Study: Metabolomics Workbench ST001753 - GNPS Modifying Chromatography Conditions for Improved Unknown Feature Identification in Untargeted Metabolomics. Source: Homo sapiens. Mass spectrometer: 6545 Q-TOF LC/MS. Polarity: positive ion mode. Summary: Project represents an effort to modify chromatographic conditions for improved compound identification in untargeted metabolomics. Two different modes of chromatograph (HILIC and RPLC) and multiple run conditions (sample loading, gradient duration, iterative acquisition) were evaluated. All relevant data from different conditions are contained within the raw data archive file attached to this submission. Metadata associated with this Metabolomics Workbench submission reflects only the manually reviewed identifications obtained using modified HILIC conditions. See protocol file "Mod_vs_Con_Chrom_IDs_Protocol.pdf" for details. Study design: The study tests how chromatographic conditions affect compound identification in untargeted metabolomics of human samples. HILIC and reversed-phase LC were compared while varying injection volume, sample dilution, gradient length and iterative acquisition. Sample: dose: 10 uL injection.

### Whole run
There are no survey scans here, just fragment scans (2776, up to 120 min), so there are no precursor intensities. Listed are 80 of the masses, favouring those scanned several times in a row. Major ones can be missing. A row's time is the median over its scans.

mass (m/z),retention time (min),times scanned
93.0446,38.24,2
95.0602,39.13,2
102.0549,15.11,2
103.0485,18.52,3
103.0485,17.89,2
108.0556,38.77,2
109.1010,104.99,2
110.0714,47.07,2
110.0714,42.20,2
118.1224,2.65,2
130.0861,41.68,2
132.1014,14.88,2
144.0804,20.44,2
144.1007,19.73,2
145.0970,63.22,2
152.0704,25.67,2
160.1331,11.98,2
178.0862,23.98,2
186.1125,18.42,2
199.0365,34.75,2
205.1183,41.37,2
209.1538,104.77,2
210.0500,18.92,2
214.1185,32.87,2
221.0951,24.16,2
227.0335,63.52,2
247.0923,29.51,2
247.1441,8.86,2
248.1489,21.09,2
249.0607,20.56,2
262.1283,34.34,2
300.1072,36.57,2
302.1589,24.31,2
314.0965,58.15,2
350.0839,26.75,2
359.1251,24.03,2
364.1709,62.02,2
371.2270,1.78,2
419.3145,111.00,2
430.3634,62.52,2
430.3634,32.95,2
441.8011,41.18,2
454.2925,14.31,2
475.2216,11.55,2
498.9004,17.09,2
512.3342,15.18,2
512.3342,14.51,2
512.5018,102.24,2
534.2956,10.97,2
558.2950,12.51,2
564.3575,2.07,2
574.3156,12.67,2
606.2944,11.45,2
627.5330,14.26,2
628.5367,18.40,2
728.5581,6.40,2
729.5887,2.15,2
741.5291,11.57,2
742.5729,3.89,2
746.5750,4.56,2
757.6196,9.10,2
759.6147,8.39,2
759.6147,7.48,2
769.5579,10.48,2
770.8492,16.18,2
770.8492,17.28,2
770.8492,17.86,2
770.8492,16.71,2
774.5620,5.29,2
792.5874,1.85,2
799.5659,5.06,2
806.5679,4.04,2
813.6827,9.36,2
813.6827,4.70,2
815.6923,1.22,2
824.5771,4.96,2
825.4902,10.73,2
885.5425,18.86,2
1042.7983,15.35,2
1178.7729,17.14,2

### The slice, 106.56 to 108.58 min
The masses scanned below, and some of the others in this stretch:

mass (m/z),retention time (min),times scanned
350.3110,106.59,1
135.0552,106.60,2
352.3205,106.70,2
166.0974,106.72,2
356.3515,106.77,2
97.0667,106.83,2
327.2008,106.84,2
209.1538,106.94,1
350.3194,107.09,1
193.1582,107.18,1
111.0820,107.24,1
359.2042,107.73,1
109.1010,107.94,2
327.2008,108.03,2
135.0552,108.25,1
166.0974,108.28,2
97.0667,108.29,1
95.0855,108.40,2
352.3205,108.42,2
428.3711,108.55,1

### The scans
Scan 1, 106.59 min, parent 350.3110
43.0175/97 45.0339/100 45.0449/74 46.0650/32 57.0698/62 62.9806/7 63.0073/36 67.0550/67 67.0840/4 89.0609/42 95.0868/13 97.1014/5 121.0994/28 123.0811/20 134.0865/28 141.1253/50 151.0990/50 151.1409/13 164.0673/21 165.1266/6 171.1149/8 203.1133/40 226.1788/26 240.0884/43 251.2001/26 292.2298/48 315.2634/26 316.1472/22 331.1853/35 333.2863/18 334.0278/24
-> Small ions: 97.1014 C7H13+, 57.0698 C4H9+, 46.0650 C2H8N+, 45.0339 C2H5O+, 43.0175 C2H3O+.

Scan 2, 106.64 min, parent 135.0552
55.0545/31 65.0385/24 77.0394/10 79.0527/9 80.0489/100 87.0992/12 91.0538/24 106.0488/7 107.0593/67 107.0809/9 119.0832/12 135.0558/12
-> Ion formula probably C7H7N2O+. This spectrum alone may not be enough to confirm it.
Peaks: 65.0385 C5H5+; 77.0394 C6H5+; 80.0489 C5H6N+; 107.0593 C6H7N2+; 135.0558 C7H7N2O+ precursor

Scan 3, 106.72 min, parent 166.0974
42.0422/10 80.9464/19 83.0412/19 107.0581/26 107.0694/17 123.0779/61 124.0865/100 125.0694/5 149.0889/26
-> Ion formula probably C8H12N3O+.
Peaks: 123.0779 C6H9N3+•; 124.0865 C6H10N3+

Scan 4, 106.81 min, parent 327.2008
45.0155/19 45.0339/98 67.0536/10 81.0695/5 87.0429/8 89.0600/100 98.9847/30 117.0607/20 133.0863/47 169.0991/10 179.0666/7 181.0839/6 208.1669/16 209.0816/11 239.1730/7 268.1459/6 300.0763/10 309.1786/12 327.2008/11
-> Ion formula probably C14H31O8+. This ion alone may not settle the call.
Peaks: 45.0339 C2H5O+; 67.0536 C5H7+; 81.0695 C6H9+; 89.0600 C4H9O2+; 133.0863 C6H13O3+; 327.2008 C14H31O8+ precursor

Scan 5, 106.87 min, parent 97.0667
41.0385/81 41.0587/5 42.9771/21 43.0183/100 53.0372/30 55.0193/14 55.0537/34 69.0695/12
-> Mass differences fit C3H6 to 55.0193. Small ions: 43.0183 C2H3O+, 41.0385 C3H5+.

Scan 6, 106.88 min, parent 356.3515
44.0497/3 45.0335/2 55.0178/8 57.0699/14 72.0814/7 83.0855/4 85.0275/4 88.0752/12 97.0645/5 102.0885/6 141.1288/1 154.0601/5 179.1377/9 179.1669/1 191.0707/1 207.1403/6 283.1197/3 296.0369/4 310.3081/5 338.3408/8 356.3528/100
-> The ion is C22H46NO2+.
Peaks: 44.0497 C2H6N+; 45.0335 C2H5O+; 55.0178 C3H3O+; 57.0699 C4H9+; 72.0814 C4H10N+; 83.0855 C6H11+; 85.0275 C4H5O2+; 88.0752 C4H10NO+; 97.0645 C6H9O+; 338.3408 C22H44NO+; 356.3528 C22H46NO2+ precursor

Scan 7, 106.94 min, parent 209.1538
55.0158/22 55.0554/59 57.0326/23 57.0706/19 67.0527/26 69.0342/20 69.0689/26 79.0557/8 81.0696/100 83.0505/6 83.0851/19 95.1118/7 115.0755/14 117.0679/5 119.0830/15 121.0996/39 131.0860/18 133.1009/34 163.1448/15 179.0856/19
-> The ion is C13H21O2+.
Peaks: 57.0326 C3H5O+; 57.0706 C4H9+; 69.0342 C4H5O+; 69.0689 C5H9+; 81.0696 C6H9+; 83.0851 C6H11+; 115.0755 C6H11O2+; 131.0860 C10H11+; 133.1009 C10H13+
Chance of each structure for C13H20O2 [M+H]+: CC(=O)C=CC12OC1(C)CCCC2(C)C: 0.36; something else: 0.64

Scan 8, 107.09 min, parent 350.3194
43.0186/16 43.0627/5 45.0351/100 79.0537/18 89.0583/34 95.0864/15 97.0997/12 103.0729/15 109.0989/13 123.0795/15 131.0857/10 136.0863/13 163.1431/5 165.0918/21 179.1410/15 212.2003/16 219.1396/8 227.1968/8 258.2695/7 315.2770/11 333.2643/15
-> Small ions: 136.0863 C7H10N3+, 131.0857 C10H11+, 79.0537 C6H7+.

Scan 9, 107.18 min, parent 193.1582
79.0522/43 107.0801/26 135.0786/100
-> Ion formula probably C13H21O+. Much of the strong signal is not assigned to this ion.

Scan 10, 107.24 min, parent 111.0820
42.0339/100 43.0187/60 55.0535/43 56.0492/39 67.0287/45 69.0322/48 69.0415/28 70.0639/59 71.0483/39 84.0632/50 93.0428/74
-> Mass differences fit C5H8 to 43.0187.

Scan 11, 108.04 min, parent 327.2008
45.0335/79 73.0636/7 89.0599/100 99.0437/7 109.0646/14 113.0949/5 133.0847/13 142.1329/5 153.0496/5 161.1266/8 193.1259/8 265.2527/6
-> Tentatively heptaethylene glycol, OCCOCCOCCOCCOCCOCCOCCO (C14H30O8, [M+H]+). This ion alone may not settle the call.
Peaks: 45.0335 C2H5O+; 89.0599 C4H9O2+; 99.0437 C5H7O2+; 109.0646 C7H9O+

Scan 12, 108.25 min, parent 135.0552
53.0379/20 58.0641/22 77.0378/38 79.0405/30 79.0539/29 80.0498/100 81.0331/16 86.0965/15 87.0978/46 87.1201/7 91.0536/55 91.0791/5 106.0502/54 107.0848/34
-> C7H7N2O+; most likely C7H6N2O as [M+H]+. No structure assigned.

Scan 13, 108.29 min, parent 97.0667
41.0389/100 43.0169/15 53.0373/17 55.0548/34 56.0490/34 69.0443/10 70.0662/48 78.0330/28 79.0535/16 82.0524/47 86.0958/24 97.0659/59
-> Small ions: 55.0548 C4H7+, 41.0389 C3H5+.

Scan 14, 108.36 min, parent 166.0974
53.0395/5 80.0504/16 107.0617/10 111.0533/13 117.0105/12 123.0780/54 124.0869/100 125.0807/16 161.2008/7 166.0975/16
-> C8H12N3O+; most likely C8H11N3O as [M+H]+. No structure assigned.
Peaks: 53.0395 C4H5+; 123.0780 C6H9N3+•; 124.0869 C6H10N3+; 166.0975 C8H12N3O+ precursor
Chance of each structure for C8H11N3O [M+H]+: CC(=O)Nc1cc(C)cc(N)n1 (in silico): 0.05; N-(2,4-diaminophenyl)acetamide, CC(=O)Nc1ccc(N)cc1N: 0.05; CC(=O)Nc1nc(N)ccc1C (in silico): 0.03; something else: 0.87

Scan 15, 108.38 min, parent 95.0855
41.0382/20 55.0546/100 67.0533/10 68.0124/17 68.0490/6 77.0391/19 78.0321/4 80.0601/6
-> The ion is C7H11+. A better scan would help confirm this.
Peaks: 41.0382 C3H5+; 55.0546 C4H7+; 67.0533 C5H7+

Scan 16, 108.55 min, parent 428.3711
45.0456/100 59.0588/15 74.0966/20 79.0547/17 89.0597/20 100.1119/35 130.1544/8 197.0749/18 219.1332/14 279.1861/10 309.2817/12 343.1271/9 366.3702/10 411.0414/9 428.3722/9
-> Small ions: 100.1119 C6H14N+, 89.0597 C4H9O2+, 79.0547 C6H7+, 74.0966 C4H12N+. Possible markers: 89.0597 (polyethylene glycol unit).

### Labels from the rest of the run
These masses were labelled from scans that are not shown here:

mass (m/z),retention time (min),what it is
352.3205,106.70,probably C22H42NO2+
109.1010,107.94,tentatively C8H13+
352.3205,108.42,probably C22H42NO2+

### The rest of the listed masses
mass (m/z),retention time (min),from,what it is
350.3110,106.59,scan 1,unknown
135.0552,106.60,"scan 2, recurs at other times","tentatively C7H7N2O+ (perhaps background, or a peak's tail)"
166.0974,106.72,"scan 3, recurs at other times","tentatively C8H12N3O+ (perhaps background, or a peak's tail)"
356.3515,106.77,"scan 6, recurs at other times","C22H46NO2+ (perhaps background, or a peak's tail)"
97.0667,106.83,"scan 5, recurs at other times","unknown (perhaps background, or a peak's tail)"
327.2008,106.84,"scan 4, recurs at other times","tentatively C14H31O8+ (perhaps background, or a peak's tail)"
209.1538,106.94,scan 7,C13H21O2+
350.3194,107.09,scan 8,unknown
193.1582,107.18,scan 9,tentatively C13H21O+ (the spectrum may be mixed)
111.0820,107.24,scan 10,unknown
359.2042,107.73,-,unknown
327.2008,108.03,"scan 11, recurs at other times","tentatively heptaethylene glycol, C14H30O8 [M+H]+, usually a lab contaminant (perhaps background, or a peak's tail)"
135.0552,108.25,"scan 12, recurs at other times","probably C7H6N2O [M+H]+ (perhaps background, or a peak's tail)"
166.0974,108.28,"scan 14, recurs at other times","probably C8H11N3O [M+H]+ (perhaps background, or a peak's tail)"
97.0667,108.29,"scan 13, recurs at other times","unknown (perhaps background, or a peak's tail)"
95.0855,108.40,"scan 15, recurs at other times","probably C7H11+ (perhaps background, or a peak's tail)"
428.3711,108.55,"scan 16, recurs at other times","unknown (perhaps background, or a peak's tail)"